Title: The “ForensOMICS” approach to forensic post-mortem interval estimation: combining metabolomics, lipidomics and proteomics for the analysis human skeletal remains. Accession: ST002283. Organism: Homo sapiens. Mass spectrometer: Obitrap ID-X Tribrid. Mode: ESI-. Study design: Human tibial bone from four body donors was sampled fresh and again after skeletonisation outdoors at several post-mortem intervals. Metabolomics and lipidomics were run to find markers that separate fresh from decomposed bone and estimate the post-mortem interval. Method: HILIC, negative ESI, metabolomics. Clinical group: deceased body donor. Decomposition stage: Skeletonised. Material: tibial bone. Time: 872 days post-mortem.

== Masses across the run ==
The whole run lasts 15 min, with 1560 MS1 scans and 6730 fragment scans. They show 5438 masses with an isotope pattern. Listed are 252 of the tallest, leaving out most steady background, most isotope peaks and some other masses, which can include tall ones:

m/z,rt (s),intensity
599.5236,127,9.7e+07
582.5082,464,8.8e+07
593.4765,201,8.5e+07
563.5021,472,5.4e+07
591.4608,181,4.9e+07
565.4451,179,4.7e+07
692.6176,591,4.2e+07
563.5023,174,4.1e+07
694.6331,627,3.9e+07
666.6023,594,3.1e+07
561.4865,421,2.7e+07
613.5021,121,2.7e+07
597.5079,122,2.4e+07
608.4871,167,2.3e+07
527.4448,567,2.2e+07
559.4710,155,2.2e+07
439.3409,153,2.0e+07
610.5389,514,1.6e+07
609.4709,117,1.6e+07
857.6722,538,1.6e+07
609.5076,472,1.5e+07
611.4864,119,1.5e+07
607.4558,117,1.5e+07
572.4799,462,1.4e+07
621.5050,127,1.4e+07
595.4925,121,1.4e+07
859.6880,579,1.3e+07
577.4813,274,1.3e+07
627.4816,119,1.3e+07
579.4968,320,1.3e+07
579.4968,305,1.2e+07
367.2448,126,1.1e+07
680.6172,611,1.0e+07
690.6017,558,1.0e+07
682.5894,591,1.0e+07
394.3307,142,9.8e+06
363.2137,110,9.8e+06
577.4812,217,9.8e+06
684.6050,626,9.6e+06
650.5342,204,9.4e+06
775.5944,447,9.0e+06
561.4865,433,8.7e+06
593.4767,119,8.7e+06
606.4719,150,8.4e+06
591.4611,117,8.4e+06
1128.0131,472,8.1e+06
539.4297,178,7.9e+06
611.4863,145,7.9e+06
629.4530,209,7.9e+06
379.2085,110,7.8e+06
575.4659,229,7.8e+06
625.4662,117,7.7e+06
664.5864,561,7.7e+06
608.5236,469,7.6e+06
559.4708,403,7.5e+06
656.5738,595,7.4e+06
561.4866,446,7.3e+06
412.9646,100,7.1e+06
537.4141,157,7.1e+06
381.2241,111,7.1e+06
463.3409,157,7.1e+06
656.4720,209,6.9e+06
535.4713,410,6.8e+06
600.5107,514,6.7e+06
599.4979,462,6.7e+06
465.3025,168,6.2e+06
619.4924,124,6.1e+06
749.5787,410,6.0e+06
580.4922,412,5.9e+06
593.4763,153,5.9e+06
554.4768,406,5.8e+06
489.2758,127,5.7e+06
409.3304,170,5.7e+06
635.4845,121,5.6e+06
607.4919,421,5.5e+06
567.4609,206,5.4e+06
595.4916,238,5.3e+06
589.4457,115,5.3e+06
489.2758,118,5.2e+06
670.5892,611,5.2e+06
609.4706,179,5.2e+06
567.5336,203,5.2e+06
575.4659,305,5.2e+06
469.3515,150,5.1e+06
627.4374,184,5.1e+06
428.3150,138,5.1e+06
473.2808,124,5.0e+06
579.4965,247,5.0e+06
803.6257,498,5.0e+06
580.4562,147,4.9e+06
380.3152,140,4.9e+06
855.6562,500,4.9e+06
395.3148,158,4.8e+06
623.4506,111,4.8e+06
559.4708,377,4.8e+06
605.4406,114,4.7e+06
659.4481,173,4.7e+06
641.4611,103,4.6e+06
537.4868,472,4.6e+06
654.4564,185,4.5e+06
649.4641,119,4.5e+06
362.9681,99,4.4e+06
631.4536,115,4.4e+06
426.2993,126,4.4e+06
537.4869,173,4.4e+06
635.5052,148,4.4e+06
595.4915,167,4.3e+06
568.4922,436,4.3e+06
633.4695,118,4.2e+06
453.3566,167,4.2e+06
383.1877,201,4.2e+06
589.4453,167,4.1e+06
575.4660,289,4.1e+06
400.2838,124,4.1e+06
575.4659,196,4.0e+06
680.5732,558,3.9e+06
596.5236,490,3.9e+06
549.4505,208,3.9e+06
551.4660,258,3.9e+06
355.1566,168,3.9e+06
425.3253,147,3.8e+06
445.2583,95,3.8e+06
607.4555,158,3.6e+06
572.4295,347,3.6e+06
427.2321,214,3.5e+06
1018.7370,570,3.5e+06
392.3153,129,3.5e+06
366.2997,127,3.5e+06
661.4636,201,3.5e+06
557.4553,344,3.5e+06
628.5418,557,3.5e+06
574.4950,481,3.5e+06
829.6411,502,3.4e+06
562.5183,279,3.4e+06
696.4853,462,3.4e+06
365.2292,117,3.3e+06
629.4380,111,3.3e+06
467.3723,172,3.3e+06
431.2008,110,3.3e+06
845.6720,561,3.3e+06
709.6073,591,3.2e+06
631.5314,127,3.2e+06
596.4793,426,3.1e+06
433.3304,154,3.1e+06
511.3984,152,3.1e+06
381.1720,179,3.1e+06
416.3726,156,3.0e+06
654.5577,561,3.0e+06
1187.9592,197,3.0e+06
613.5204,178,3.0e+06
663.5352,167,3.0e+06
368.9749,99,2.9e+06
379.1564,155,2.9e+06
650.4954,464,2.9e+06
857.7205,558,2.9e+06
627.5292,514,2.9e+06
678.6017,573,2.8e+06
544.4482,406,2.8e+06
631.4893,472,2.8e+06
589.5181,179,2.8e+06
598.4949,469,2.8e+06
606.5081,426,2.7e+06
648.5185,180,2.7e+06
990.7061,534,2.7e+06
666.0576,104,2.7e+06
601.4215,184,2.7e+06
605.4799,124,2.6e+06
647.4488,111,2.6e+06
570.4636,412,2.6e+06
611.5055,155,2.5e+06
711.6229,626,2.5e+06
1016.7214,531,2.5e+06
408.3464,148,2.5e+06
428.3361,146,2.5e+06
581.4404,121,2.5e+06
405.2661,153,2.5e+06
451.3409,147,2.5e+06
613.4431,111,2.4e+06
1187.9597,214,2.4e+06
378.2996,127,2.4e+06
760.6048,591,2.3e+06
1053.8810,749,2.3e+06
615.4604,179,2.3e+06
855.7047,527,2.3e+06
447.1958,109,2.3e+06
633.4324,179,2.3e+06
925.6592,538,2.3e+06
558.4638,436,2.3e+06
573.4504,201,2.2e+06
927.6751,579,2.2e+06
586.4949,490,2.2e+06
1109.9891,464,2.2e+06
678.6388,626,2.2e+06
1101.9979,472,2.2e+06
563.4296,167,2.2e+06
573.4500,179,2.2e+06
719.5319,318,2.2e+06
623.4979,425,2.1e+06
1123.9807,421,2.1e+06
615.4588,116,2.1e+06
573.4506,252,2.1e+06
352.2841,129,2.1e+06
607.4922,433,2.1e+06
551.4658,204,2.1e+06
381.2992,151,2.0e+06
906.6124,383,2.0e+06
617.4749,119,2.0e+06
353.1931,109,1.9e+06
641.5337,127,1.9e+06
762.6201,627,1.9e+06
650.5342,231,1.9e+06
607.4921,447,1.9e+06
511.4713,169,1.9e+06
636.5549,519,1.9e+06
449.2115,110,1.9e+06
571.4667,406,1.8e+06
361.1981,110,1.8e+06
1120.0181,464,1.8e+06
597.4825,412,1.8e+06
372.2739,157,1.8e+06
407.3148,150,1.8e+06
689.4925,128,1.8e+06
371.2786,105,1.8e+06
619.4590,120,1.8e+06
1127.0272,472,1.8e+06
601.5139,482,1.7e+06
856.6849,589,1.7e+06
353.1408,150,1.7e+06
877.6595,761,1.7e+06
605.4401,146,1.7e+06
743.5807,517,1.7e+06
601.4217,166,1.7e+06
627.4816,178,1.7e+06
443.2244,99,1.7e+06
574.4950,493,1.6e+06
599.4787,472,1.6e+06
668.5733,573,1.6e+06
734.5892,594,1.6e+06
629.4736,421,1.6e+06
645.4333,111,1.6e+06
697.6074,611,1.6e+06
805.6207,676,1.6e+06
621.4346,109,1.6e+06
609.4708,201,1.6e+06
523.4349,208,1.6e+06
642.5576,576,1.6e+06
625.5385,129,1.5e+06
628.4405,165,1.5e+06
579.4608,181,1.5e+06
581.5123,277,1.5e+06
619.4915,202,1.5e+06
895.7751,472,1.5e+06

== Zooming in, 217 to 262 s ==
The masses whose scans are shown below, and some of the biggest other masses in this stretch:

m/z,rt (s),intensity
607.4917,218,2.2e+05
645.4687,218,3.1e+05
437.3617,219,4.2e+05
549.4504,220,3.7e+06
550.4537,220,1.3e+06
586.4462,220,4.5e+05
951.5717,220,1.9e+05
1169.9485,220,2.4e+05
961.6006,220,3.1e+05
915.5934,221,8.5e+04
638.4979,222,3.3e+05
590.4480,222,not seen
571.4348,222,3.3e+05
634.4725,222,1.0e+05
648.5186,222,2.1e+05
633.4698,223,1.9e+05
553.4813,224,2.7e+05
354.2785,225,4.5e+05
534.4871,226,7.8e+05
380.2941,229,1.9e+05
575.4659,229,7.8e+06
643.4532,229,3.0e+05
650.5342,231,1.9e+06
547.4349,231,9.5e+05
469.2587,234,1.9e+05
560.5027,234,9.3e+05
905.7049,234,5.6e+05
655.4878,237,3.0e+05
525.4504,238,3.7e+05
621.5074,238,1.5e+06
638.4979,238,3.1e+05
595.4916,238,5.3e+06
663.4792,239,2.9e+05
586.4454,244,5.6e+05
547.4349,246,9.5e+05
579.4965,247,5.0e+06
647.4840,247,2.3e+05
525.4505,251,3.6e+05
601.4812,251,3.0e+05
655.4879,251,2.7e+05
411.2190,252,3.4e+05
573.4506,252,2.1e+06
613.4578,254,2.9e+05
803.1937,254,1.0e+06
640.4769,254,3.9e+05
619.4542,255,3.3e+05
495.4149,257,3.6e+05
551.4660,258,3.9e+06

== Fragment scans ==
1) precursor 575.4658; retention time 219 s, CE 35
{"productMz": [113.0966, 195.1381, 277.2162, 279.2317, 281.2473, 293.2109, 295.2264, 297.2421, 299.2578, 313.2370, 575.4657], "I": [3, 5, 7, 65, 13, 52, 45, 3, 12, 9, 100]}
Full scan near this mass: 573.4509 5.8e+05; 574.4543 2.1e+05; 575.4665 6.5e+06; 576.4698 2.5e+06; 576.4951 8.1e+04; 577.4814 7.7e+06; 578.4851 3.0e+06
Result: Ion formula C36H63O5-; adduct and structure open. Confidence 1.00. Likely class: Fatty Acyls.
Annotated peaks: 113.0966 = C7H13O-; 195.1381 = C12H19O2-; 277.2162 = C18H29O2-; 279.2317 = C18H31O2-; 281.2473 = C18H33O2-; 293.2109 = C18H29O3-; 295.2264 = C18H31O3-; 297.2421 = C18H33O3-; 299.2578 = C18H35O3-; 313.2370 = C18H33O4-; 575.4657 = C36H63O5- precursor

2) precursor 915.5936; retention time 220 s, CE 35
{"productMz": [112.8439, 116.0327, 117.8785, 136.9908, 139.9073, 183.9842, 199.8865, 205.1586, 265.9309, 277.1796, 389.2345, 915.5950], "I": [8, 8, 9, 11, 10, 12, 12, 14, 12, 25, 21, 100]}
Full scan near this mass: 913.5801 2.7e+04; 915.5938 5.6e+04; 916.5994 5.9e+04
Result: Likely CC(C)(C)c1cc(CCC(=O)OCC(CO)(COC(=O)CCc2cc(C(C)(C)C)c(O)c(C(C)(C)C)c2)COC(=O)CCc2cc(C(C)(C)C)c(O)c(C(C)(C)C)c2)cc(C(C)(C)C)c1O (C56H84O10, [M-H]-). Confidence 0.71.
Annotated peaks: 205.1586 = C14H21O- (piece *c1cc(C(C)(C)C)c(O)c(C(C)(C)C)c1); 277.1796 = C17H25O3- (piece *OC(=O)CCc1cc(C(C)(C)C)c(O)c(C(C)(C)C)c1); 389.2345 = C23H33O5-; 915.5950 = C56H83O10- precursor
Ranked candidates for C56H84O10 [M-H]-: CC(C)(C)c1cc(CCC(=O)OCC(CO)(COC(=O)CCc2cc(C(C)(C)C)c(O)c(C(C)(C)C)c2)COC(=O)CCc2cc(C(C)(C)C)c(O)c(C(C)(C)C)c2)cc(C(C)(C)C)c1O: 0.71; other: 0.29

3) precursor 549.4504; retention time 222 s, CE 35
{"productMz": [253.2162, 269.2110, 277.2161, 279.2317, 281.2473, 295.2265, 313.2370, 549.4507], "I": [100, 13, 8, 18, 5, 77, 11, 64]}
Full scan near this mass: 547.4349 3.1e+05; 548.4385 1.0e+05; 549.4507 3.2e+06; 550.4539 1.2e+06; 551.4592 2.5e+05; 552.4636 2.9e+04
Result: Ion formula C34H61O5-; adduct and structure open. Confidence 1.00. Likely class: Fatty Acyls.
Annotated peaks: 253.2162 = C16H29O2-; 269.2110 = C16H29O3-; 277.2161 = C18H29O2-; 279.2317 = C18H31O2-; 281.2473 = C18H33O2-; 295.2265 = C18H31O3-; 313.2370 = C18H33O4-; 549.4507 = C34H61O5- precursor

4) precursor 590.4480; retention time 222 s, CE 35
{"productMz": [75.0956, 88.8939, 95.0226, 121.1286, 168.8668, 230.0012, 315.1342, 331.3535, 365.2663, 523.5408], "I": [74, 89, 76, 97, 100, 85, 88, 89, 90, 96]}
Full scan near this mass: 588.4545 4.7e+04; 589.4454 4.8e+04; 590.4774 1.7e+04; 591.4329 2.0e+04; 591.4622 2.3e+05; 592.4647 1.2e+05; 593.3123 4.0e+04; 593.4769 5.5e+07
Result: Ion formula C32H64NO6S-; adduct and structure open. This scan alone may not settle the call. Much of the strong signal is not assigned to this ion.

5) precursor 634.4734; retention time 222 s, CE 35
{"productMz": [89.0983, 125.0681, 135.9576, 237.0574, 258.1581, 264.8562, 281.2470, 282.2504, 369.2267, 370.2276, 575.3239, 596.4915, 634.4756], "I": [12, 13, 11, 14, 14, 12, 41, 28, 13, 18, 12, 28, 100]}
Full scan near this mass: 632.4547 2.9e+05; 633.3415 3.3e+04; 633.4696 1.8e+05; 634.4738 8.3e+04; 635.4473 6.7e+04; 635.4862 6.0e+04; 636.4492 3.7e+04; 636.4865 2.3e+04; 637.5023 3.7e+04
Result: Tentative composition C34H68NO7S-. This ion alone may not settle the call.

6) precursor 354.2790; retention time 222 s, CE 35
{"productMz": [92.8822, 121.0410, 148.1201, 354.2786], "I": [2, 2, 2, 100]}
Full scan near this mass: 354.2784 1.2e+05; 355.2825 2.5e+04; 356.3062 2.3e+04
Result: Ion formula C24H36NO-; adduct and structure open. This scan alone may not settle the call.

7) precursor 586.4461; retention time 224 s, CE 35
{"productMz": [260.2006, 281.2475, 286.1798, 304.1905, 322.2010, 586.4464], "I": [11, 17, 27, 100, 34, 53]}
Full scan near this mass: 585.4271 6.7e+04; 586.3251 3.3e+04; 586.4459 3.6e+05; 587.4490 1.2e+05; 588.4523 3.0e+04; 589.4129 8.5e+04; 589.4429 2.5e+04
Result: C36H60NO5-; most likely C36H61NO5 as [M-H]-. No structure assigned. Confidence 0.86.
Annotated peaks: 260.2006 = C17H26NO-; 281.2475 = C18H33O2-; 286.1798 = C18H24NO2-; 304.1905 = C18H26NO3-; 322.2010 = C18H28NO4-; 586.4464 = C36H60NO5- precursor

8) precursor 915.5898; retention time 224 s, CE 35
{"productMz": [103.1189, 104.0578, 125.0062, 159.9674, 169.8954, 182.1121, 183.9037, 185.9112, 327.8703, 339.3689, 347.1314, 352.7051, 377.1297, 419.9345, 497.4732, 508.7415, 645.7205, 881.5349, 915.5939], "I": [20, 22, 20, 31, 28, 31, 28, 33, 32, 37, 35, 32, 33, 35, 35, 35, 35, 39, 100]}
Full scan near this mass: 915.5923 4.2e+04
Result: Tentative composition C56H83O10-. This ion alone may not settle the call. Much of the strong signal is not assigned to this ion.

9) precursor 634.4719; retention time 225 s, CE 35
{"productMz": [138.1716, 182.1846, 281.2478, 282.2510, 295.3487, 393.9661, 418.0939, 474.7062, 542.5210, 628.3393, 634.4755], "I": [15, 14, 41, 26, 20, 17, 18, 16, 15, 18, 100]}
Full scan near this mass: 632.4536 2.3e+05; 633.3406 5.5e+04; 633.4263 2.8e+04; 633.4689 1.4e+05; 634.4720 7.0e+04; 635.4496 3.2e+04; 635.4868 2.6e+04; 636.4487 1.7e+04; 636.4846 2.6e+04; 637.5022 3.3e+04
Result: Tentative composition C34H68NO7S-. This ion alone may not settle the call.

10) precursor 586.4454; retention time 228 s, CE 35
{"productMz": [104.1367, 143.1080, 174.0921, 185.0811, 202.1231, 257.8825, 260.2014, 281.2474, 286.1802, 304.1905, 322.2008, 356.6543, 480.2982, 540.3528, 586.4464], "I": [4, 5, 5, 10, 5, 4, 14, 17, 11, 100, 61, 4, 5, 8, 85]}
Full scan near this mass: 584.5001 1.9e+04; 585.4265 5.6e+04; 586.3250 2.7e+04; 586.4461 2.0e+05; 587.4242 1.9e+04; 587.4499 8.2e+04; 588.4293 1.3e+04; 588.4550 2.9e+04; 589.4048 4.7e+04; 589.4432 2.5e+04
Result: C36H60NO5-; most likely C36H61NO5 as [M-H]-. No structure assigned. Confidence 0.84.
Annotated peaks: 143.1080 = C8H15O2-; 174.0921 = C11H12NO-; 185.0811 = C9H13O4-; 202.1231 = C13H16NO-; 260.2014 = C17H26NO-; 281.2474 = C18H33O2-; 286.1802 = C18H24NO2-; 304.1905 = C18H26NO3-; 322.2008 = C18H28NO4-; 586.4464 = C36H60NO5- precursor

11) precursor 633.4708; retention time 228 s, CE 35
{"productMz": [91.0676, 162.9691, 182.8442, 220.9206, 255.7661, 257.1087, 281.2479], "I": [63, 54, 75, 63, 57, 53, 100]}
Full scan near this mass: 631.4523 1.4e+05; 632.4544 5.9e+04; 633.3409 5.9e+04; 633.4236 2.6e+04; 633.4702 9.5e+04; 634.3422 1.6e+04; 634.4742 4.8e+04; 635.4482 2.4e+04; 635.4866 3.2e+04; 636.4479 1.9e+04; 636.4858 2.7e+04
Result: Tentative composition C38H65O7-. This ion alone may not settle the call. Much of the strong signal is not assigned to this ion.

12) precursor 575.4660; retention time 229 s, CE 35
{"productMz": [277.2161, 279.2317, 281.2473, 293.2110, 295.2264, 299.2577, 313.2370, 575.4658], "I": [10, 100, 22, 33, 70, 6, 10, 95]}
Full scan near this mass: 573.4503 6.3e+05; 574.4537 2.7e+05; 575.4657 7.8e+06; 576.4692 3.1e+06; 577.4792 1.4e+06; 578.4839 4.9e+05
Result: Ion formula C36H63O5-; adduct and structure open. Confidence 1.00. Likely class: Fatty Acyls.
Annotated peaks: 277.2161 = C18H29O2-; 279.2317 = C18H31O2-; 281.2473 = C18H33O2-; 293.2110 = C18H29O3-; 295.2264 = C18H31O3-; 299.2577 = C18H35O3-; 313.2370 = C18H33O4-; 575.4658 = C36H63O5- precursor

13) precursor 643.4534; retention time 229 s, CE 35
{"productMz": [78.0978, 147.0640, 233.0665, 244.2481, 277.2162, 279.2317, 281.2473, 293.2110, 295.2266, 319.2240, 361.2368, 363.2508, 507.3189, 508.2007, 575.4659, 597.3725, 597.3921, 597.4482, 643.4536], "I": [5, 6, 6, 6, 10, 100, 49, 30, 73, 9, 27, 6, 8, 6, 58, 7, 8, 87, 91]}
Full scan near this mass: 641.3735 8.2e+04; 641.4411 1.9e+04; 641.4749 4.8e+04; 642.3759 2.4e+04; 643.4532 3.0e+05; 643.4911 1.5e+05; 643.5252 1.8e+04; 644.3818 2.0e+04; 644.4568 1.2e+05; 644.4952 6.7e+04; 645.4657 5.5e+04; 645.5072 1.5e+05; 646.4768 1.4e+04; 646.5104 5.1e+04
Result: Tentative composition C37H64NaO7-. This ion alone may not settle the call. Confidence 0.85.
Annotated peaks: 233.0665 = C9H13O7-; 597.4482 = C36H62NaO5- loss of CH2O2; 643.4536 = C37H64NaO7- precursor

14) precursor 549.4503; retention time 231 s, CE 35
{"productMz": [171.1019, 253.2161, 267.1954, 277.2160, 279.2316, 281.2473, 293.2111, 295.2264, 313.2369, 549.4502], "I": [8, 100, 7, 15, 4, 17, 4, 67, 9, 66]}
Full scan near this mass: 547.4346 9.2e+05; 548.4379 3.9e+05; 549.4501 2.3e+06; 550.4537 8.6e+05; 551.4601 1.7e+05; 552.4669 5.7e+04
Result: Ion formula C34H61O5-; adduct and structure open. Confidence 1.00. Likely class: Fatty Acyls.
Annotated peaks: 171.1019 = C9H15O3-; 253.2161 = C16H29O2-; 267.1954 = C16H27O3-; 277.2160 = C18H29O2-; 279.2316 = C18H31O2-; 281.2473 = C18H33O2-; 293.2111 = C18H29O3-; 295.2264 = C18H31O3-; 313.2369 = C18H33O4-; 549.4502 = C34H61O5- precursor

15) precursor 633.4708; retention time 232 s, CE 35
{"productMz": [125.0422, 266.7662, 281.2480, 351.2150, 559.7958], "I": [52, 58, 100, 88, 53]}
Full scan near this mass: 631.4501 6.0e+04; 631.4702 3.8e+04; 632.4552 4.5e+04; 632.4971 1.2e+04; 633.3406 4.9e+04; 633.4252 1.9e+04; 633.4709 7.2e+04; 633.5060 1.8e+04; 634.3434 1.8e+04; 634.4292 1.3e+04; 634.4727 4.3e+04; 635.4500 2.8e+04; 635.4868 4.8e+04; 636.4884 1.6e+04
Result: Ion formula C38H65O7-; adduct and structure open. Confidence 0.91. Likely class: Fatty Acyls. This ion alone may not settle the call.
Annotated peaks: 281.2480 = C18H33O2-; 351.2150 = C20H31O5-

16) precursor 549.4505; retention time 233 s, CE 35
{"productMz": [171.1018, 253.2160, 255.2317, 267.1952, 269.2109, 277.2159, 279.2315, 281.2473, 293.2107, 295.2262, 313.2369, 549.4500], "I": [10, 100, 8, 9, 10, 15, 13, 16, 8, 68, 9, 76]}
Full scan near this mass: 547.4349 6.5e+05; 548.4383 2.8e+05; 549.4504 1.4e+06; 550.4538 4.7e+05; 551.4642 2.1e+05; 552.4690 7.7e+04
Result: Ion formula C34H61O5-; adduct and structure open. Confidence 1.00. Likely class: Fatty Acyls.
Annotated peaks: 171.1018 = C9H15O3-; 253.2160 = C16H29O2-; 255.2317 = C16H31O2-; 267.1952 = C16H27O3-; 269.2109 = C16H29O3-; 277.2159 = C18H29O2-; 279.2315 = C18H31O2-; 281.2473 = C18H33O2-; 293.2107 = C18H29O3-; 295.2262 = C18H31O3-; 313.2369 = C18H33O4-; 549.4500 = C34H61O5- precursor

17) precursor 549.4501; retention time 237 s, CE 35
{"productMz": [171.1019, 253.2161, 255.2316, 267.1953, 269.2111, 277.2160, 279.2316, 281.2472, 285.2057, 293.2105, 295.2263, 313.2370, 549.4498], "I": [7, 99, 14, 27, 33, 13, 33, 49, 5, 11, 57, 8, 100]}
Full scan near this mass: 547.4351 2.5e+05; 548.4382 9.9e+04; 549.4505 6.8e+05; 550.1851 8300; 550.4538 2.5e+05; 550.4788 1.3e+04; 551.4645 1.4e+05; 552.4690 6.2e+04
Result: Ion formula C34H61O5-; adduct and structure open. Confidence 1.00. Likely class: Fatty Acyls.
Annotated peaks: 171.1019 = C9H15O3-; 253.2161 = C16H29O2-; 255.2316 = C16H31O2-; 267.1953 = C16H27O3-; 269.2111 = C16H29O3-; 277.2160 = C18H29O2-; 279.2316 = C18H31O2-; 281.2472 = C18H33O2-; 285.2057 = C16H29O4-; 293.2105 = C18H29O3-; 295.2263 = C18H31O3-; 313.2370 = C18H33O4-; 549.4498 = C34H61O5- precursor

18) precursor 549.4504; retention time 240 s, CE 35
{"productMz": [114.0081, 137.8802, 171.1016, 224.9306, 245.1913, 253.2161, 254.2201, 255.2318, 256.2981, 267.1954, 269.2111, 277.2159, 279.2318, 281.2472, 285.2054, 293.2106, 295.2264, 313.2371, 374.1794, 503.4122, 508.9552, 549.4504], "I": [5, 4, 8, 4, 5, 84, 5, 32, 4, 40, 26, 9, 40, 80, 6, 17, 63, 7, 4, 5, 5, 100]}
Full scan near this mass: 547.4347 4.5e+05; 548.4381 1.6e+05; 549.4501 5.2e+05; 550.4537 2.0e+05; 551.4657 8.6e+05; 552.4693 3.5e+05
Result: C34H61O5-; most likely C34H62O5 as [M-H]-. No structure assigned. Confidence 0.87.
Annotated peaks: 171.1016 = C9H15O3-; 245.1913 = C17H25O-; 253.2161 = C16H29O2-; 255.2318 = C16H31O2-; 267.1954 = C16H27O3-; 269.2111 = C16H29O3-; 277.2159 = C18H29O2-; 279.2318 = C18H31O2-; 281.2472 = C18H33O2-; 285.2054 = C16H29O4-; 293.2106 = C18H29O3-; 295.2264 = C18H31O3-; 313.2371 = C18H33O4-; 503.4122 = C32H55O4- loss of C2H6O; 549.4504 = C34H61O5- precursor

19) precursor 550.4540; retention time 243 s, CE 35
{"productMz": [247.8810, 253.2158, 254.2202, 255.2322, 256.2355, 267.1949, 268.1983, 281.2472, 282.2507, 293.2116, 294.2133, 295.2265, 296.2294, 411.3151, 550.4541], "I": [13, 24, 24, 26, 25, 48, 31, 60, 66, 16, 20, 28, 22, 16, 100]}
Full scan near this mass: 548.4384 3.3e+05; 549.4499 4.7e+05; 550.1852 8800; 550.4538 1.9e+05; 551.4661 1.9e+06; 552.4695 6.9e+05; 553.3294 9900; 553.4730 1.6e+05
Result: Tentative composition C34H61O5-. What was isolated is the M+1 isotope of that ion.

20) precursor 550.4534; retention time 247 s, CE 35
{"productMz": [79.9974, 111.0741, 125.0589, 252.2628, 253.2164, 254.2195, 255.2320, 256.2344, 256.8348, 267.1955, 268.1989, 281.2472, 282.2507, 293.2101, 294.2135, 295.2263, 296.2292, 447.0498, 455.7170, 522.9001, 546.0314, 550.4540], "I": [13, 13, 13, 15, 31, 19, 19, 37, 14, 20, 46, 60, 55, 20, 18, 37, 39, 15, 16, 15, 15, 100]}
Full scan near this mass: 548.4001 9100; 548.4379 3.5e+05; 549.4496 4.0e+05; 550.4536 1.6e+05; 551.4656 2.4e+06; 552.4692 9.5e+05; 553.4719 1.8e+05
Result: Tentative composition C34H61O5-. What was isolated is the M+1 isotope of that ion.

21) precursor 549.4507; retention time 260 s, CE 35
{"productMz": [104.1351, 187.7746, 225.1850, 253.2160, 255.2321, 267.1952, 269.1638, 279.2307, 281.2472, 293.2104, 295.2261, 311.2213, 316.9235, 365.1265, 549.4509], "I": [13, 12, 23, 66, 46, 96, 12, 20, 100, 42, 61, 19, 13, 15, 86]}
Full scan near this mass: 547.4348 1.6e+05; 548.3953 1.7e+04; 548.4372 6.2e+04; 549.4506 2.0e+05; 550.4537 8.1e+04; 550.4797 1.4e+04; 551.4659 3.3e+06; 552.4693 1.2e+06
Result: Tentative composition C34H61O5-.
Annotated peaks: 225.1850 = C14H25O2-; 253.2160 = C16H29O2-; 255.2321 = C16H31O2-; 267.1952 = C16H27O3-; 279.2307 = C18H31O2-; 281.2472 = C18H33O2-; 293.2104 = C18H29O3-; 295.2261 = C18H31O3-; 311.2213 = C18H31O4-; 549.4509 = C34H61O5- precursor

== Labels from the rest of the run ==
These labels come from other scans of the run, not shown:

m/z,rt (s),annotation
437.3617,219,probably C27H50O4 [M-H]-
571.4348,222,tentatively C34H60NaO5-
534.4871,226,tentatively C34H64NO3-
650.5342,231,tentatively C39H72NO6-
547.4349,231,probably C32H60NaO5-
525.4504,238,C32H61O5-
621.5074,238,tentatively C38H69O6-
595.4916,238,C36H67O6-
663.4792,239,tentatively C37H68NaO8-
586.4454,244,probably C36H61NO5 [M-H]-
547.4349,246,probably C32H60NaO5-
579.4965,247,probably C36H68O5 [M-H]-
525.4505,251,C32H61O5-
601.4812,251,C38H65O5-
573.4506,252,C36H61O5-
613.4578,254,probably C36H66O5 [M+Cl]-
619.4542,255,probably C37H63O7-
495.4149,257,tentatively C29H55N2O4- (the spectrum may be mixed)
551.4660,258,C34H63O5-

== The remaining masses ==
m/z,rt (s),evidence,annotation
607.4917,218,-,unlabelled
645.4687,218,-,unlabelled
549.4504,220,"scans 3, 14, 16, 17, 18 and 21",probably C34H62O5 [M-H]-
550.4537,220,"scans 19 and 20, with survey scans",probably an isotope peak of 549.4504
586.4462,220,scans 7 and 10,probably C36H61NO5 [M-H]-
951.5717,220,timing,"probably [M+Cl]- of the molecule that gives 915.5934 (C56H84O10), usually a lab contaminant"
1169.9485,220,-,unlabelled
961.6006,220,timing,"probably [M+HCOO]- of the molecule that gives 915.5934 (C56H84O10), usually a lab contaminant"
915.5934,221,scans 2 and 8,"likely CC(C)(C)c1cc(CCC(=O)OCC(CO)(COC(=O)CCc2cc(C(C)(C)C)c(O)c(C(C)(C)C)c2)COC(=O)CCc2cc(C(C)(C)C)c(O)c(C(C)(C)C)c2)cc(C(C)(C)C)c1O, C56H84O10 [M-H]-, usually a lab contaminant"
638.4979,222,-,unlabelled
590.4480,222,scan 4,"probably C32H64NO6S- (the spectrum may be mixed) (not in the survey scan, so doubtful)"
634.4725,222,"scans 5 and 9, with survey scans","probably an isotope peak of 633.4698, and not the ion that its scan alone suggests"
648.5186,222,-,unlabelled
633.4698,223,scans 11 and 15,tentatively C38H65O7- (the spectrum may be mixed)
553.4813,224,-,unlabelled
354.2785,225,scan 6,probably C24H36NO-
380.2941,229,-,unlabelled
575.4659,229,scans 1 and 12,C36H63O5-
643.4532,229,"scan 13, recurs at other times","tentatively C37H64NaO7- (perhaps background, or a peak's tail)"
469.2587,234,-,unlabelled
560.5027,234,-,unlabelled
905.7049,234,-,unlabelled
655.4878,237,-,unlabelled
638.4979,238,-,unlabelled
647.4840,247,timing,probably [M-H+HCOONa]- of the molecule that gives 579.4965 (C36H68O5)
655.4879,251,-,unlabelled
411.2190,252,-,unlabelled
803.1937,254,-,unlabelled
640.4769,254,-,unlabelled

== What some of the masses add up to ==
- At 221 s, 3 masses probably come from one molecule, likely CC(C)(C)c1cc(CCC(=O)OCC(CO)(COC(=O)CCc2cc(C(C)(C)C)c(O)c(C(C)(C)C)c2)COC(=O)CCc2cc(C(C)(C)C)c(O)c(C(C)(C)C)c2)cc(C(C)(C)C)c1O (C56H84O10), usually a lab contaminant: 915.5934 [M-H]-, 961.6006 [M+HCOO]- and 951.5717 [M+Cl]-.
- At 247 s, 2 masses probably come from one molecule, C36H68O5: 579.4965 [M-H]- and 647.4840 [M-H+HCOONa]-.